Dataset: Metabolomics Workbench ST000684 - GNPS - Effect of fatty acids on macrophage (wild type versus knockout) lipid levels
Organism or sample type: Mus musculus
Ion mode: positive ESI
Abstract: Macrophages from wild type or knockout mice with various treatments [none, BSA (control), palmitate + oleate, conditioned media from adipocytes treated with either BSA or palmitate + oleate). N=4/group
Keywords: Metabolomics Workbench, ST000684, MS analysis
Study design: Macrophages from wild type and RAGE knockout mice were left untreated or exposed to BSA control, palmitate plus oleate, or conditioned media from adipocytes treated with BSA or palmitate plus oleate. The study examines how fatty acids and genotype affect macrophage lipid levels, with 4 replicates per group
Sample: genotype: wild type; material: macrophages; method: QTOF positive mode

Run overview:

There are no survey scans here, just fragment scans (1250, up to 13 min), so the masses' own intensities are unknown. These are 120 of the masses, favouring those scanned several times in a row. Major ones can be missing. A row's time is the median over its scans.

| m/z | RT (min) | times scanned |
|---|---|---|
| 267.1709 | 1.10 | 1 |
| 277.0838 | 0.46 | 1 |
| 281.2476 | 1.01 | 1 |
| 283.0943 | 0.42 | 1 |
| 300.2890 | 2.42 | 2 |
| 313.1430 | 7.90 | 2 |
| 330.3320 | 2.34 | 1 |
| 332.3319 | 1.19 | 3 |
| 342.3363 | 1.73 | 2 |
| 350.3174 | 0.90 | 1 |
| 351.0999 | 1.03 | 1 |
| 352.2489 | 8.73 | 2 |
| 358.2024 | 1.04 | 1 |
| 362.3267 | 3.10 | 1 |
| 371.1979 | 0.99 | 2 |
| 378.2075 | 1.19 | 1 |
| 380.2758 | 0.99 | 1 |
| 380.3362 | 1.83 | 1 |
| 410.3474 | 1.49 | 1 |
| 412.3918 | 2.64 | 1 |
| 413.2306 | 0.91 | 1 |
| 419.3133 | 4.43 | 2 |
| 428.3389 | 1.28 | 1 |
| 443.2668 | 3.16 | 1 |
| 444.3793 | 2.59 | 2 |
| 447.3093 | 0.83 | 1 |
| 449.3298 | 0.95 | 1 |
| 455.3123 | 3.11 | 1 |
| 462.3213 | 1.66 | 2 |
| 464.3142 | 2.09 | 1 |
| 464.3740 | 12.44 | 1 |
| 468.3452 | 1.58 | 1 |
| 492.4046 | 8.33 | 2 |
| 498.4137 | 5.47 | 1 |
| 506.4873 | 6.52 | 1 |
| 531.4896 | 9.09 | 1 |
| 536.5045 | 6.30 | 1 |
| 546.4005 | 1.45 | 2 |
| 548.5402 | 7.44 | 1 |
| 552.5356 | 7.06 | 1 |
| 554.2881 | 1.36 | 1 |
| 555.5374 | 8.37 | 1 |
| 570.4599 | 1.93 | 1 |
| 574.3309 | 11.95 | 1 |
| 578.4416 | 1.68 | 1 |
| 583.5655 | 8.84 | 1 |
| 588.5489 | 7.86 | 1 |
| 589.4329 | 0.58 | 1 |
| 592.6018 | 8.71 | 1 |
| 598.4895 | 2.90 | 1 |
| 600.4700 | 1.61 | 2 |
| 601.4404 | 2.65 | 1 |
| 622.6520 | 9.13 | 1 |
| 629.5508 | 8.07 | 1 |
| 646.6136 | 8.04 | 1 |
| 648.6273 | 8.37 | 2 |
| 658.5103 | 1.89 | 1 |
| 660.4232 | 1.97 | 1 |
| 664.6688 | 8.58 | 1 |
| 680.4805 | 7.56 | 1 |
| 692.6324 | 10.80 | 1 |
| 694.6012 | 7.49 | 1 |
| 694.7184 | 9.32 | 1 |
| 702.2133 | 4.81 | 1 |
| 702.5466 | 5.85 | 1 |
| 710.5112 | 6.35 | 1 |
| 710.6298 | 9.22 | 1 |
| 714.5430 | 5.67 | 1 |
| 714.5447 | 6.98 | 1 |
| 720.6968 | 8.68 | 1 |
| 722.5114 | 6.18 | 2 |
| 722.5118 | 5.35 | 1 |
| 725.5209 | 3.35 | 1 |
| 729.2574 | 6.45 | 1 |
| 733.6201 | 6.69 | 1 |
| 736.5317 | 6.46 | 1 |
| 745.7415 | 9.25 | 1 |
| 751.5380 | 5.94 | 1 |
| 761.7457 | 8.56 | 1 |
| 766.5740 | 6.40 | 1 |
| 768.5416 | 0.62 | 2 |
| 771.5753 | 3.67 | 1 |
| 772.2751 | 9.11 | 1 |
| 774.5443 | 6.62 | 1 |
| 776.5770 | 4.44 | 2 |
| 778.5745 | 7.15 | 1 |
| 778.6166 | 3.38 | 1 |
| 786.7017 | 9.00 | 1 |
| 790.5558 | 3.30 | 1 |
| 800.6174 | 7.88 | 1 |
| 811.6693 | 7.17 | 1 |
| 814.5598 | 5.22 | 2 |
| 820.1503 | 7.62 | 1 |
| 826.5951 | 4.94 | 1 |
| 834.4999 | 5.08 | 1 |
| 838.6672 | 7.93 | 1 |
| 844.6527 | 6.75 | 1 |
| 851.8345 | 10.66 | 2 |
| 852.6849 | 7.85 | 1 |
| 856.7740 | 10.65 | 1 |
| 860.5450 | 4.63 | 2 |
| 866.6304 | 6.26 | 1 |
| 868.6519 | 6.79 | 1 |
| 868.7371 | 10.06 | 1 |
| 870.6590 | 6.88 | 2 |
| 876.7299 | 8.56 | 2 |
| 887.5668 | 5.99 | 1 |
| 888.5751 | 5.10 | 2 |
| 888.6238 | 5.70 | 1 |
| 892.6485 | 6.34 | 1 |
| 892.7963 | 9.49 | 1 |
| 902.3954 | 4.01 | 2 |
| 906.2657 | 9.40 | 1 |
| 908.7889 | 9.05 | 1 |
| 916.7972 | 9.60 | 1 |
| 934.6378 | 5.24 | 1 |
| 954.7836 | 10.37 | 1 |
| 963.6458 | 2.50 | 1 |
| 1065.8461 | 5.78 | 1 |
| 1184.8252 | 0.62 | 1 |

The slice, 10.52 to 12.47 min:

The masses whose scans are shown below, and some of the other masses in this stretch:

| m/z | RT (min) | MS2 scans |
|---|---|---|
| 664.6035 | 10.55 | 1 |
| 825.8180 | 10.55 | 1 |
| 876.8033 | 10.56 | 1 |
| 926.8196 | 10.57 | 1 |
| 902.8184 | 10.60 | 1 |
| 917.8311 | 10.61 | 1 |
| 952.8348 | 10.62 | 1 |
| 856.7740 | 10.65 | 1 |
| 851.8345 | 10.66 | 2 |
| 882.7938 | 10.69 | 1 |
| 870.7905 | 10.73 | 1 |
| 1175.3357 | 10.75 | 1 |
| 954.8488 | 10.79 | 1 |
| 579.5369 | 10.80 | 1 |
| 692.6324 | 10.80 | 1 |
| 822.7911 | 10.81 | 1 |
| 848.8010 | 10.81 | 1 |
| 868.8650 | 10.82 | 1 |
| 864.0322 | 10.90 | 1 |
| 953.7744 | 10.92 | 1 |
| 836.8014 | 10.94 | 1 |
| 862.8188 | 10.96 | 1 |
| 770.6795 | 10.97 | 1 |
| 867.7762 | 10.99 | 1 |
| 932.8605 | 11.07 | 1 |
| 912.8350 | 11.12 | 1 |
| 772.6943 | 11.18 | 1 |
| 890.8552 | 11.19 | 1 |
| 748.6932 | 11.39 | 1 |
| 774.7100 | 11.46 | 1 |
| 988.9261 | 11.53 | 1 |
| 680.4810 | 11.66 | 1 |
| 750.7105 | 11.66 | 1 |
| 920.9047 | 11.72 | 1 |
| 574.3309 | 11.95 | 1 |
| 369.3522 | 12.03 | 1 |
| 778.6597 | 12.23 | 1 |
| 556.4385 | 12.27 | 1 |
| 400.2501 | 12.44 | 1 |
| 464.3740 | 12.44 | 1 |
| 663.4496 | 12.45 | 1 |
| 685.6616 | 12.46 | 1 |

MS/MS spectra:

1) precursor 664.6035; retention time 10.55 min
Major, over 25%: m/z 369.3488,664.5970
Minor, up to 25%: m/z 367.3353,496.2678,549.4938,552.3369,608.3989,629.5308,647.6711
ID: Fragments are those of a cholesteryl ester. Mass fits CE 18:3, C45H74O2, as [M+NH4]+.
Peak assignments: m/z 664.5970 C45H78NO2+ precursor; m/z 369.3488 C27H45+; m/z 367.3353 C27H43+

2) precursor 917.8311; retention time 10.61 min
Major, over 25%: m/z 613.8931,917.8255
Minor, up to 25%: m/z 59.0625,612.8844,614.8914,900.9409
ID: Tentative composition C57H109N2O6+. This ion alone may not settle the call.

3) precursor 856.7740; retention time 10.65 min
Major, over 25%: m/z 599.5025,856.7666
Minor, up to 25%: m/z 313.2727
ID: Ion formula C53H103NNaO5+; adduct and structure open. This ion alone may not settle the call. Confidence 0.90.
Peak assignments: m/z 856.7666 C53H103NNaO5+ precursor; m/z 599.5025 C37H68NaO4+; m/z 313.2727 C19H37O3+

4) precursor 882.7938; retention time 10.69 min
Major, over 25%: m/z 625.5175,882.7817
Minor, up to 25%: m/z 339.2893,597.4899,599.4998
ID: C57H104NO5+; most likely C57H100O5 as [M+NH4]+. No structure assigned. Confidence 0.89. Class: Glycerolipids.
Peak assignments: m/z 882.7817 C57H104NO5+ precursor; m/z 625.5175 C41H69O4+; m/z 599.4998 C39H67O4+; m/z 597.4899 C39H65O4+; m/z 339.2893 C21H39O3+

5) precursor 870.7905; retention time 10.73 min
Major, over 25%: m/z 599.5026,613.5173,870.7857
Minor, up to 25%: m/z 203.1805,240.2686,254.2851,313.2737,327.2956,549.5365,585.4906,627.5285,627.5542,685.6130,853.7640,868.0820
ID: C56H104NO5+; most likely C56H100O5 as [M+NH4]+. No structure assigned. This scan alone may not settle the call. Confidence 0.78.
Peak assignments: m/z 870.7857 C56H104NO5+ precursor; m/z 853.7640 C56H101O5+; m/z 685.6130 C45H81O4+; m/z 613.5173 C40H69O4+; m/z 599.5026 C39H67O4+; m/z 549.5365 C40H69+; m/z 313.2737 C19H37O3+; m/z 254.2851 C17H36N+; m/z 240.2686 C16H34N+

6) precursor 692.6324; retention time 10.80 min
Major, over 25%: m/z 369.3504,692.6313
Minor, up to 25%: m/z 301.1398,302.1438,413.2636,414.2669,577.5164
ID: [M+NH4]+ of CE 20:3, C47H78O2 (rule-based lipid annotation).
Peak assignments: m/z 692.6313 C47H82NO2+ precursor; m/z 369.3504 C27H45+

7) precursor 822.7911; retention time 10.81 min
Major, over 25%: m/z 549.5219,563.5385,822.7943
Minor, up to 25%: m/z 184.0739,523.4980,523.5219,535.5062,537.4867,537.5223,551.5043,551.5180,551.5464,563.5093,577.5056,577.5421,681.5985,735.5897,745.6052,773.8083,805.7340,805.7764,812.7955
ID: C52H104NO5+; most likely C52H100O5 as [M+NH4]+. No structure assigned. Confidence 0.97. Class: Glycerolipids.
Peak assignments: m/z 822.7943 C52H104NO5+ precursor; m/z 563.5385 C37H71O3+; m/z 551.5043 C35H67O4+; m/z 549.5219 C36H69O3+; m/z 537.5223 C35H69O3+; m/z 537.4867 C34H65O4+; m/z 535.5062 C35H67O3+

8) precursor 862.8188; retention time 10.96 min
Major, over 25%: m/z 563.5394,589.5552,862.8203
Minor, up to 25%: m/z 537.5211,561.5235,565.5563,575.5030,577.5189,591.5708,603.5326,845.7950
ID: C55H104O5, seen as [M+NH4]+: TG O-52:2. (ether triacylglycerol).
Peak assignments: m/z 862.8203 C55H108NO5+ precursor; m/z 845.7950 C55H105O5+; m/z 589.5552 C39H73O3+; m/z 565.5563 C37H73O3+; m/z 563.5394 C37H71O3+; m/z 561.5235 C37H69O3+

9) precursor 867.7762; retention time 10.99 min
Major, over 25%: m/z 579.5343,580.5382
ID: Appears at about the same time as scan 8, and together they fit one molecule, C55H104O5, as [M+NH4]+ there and [M+Na]+ here. So this ion is probably C55H104NaO5+.

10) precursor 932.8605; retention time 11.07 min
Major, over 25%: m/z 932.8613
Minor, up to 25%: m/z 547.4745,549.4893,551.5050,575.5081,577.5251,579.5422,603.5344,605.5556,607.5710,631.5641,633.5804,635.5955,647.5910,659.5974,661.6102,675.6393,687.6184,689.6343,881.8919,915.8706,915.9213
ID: Ion formula C59H114NO6+; adduct and structure open. Confidence 0.99. Class: Glycerolipids.
Peak assignments: m/z 932.8613 C59H114NO6+ precursor; m/z 661.6102 C43H81O4+; m/z 659.5974 C43H79O4+; m/z 635.5955 C41H79O4+; m/z 633.5804 C41H77O4+; m/z 631.5641 C41H75O4+; m/z 603.5344 C39H71O4+; m/z 551.5050 C35H67O4+; m/z 549.4893 C35H65O4+; m/z 547.4745 C35H63O4+

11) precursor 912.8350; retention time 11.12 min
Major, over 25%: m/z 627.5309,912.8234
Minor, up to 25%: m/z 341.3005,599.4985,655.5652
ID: Tentative composition C59H110NO5+. This scan alone may not settle the call. Confidence 0.55.
Peak assignments: m/z 655.5652 C43H75O4+; m/z 627.5309 C41H71O4+

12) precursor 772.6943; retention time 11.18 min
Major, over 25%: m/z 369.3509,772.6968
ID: Likely the lipid CE 26:5 (C53H86O2, [M+NH4]+). Confidence 0.74.
Peak assignments: m/z 772.6968 C53H90NO2+ precursor; m/z 369.3509 C27H45+

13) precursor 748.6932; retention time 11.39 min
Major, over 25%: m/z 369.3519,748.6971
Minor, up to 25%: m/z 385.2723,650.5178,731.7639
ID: Lipid: CE 24:3 (C51H86O2, [M+NH4]+). Double-bond position and branching are not determined.
Peak assignments: m/z 748.6971 C51H90NO2+ precursor; m/z 369.3519 C27H45+

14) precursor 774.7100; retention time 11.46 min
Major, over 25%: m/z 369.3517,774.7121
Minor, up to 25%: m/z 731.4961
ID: Tentatively the lipid CE 26:4 (C53H88O2, [M+NH4]+). Confidence 0.64.
Peak assignments: m/z 774.7121 C53H92NO2+ precursor; m/z 369.3517 C27H45+

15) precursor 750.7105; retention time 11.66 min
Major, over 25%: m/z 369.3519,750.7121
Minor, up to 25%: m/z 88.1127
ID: [M+NH4]+ of CE 24:2, C51H88O2 (rule-based lipid annotation).
Peak assignments: m/z 750.7121 C51H92NO2+ precursor; m/z 369.3519 C27H45+; m/z 88.1127 C5H14N+

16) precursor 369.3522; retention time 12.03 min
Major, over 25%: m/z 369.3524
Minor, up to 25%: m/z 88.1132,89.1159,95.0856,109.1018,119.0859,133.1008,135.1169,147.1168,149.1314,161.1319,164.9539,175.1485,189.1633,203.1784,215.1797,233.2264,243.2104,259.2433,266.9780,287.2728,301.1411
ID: Ion formula C27H45+; adduct and structure open. Confidence 0.98. Class: Steroids and steroid derivatives.
Peak assignments: m/z 369.3524 C27H45+ precursor; m/z 287.2728 C21H35+; m/z 243.2104 C18H27+; m/z 233.2264 C17H29+; m/z 215.1797 C16H23+; m/z 203.1784 C15H23+; m/z 189.1633 C14H21+; m/z 175.1485 C13H19+; m/z 161.1319 C12H17+; m/z 149.1314 C11H17+; m/z 147.1168 C11H15+; m/z 135.1169 C10H15+; m/z 133.1008 C10H13+; m/z 119.0859 C9H11+; m/z 109.1018 C8H13+; m/z 95.0856 C7H11+

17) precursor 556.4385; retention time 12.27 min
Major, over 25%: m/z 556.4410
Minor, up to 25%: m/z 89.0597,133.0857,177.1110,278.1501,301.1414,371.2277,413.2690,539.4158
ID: Tentatively Octaethylene glycol monododecyl ether, CCCCCCCCCCCCOCCOCCOCCOCCOCCOCCOCCOCCO or a related isomer (C28H58O9, [M+NH4]+). Confidence 0.51. Class: Organooxygen compounds.
Peak assignments: m/z 556.4410 C28H62NO9+ precursor; m/z 539.4158 C28H59O9+; m/z 371.2277 C16H35O9+; m/z 177.1110 C8H17O4+; m/z 133.0857 C6H13O3+; m/z 89.0597 C4H9O2+
Chance of each structure for C28H58O9 [M+NH4]+: Octaethylene glycol monododecyl ether, CCCCCCCCCCCCOCCOCCOCCOCCOCCOCCOCCOCCO: 0.40; none of these: 0.60

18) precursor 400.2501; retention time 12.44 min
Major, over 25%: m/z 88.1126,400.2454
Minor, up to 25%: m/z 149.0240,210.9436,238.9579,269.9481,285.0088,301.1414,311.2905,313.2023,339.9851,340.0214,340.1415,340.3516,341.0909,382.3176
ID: By mass alone: 88.1126 C5H14N+. Formula candidates: C24H34NO4+, score 0.09. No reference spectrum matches.

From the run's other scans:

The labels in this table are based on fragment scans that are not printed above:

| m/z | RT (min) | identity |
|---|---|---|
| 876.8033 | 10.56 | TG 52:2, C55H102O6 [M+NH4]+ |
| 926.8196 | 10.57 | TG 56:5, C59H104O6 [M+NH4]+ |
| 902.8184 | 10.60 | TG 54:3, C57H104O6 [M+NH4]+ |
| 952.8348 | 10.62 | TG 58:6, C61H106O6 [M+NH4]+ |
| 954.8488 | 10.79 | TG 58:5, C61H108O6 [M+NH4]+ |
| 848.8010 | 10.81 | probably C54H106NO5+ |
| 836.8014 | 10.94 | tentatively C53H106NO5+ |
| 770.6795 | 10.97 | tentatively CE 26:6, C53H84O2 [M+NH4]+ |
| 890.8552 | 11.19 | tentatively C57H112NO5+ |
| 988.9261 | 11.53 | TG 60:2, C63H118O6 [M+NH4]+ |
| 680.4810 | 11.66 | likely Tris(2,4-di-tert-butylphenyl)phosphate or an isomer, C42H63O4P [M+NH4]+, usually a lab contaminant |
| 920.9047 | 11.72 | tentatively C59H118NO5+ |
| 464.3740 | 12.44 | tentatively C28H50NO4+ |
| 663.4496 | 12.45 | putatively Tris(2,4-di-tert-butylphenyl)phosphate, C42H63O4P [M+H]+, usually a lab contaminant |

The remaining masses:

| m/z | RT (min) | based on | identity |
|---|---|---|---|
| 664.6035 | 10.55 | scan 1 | CE 18:3, C45H74O2 [M+NH4]+ |
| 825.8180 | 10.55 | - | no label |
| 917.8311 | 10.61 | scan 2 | tentatively C57H109N2O6+ |
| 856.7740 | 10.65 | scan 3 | probably C53H103NNaO5+ |
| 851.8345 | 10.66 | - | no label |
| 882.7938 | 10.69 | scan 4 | probably C57H100O5 [M+NH4]+ |
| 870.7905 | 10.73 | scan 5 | probably C56H100O5 [M+NH4]+ |
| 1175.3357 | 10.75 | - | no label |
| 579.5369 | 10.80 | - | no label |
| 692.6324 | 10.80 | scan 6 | CE 20:3, C47H78O2 [M+NH4]+ |
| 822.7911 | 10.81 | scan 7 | probably C52H100O5 [M+NH4]+ |
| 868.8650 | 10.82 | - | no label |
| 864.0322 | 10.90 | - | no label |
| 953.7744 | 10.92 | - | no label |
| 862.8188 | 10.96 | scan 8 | putatively TG O-52:2, C55H104O5 [M+NH4]+ |
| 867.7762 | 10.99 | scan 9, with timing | probably [M+Na]+ of the molecule that gives 862.8188 (putatively TG O-52:2) |
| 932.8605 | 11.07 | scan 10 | C59H114NO6+ |
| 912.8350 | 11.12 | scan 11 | tentatively C59H110NO5+ |
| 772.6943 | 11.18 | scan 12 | likely CE 26:5, C53H86O2 [M+NH4]+ |
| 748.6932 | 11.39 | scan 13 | CE 24:3, C51H86O2 [M+NH4]+ |
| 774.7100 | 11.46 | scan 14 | tentatively CE 26:4, C53H88O2 [M+NH4]+ |
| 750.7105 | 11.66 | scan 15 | CE 24:2, C51H88O2 [M+NH4]+ |
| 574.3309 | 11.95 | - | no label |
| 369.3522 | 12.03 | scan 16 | C27H45+ |
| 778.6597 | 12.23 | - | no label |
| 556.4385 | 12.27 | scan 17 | tentatively Octaethylene glycol monododecyl ether or an isomer, C28H58O9 [M+NH4]+, usually a lab contaminant |
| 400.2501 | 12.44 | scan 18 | no label |
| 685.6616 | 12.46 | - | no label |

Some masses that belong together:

- At 10.96 min, 2 masses probably come from one molecule, putatively TG O-52:2 (C55H104O5): 862.8188 [M+NH4]+ and 867.7762 [M+Na]+.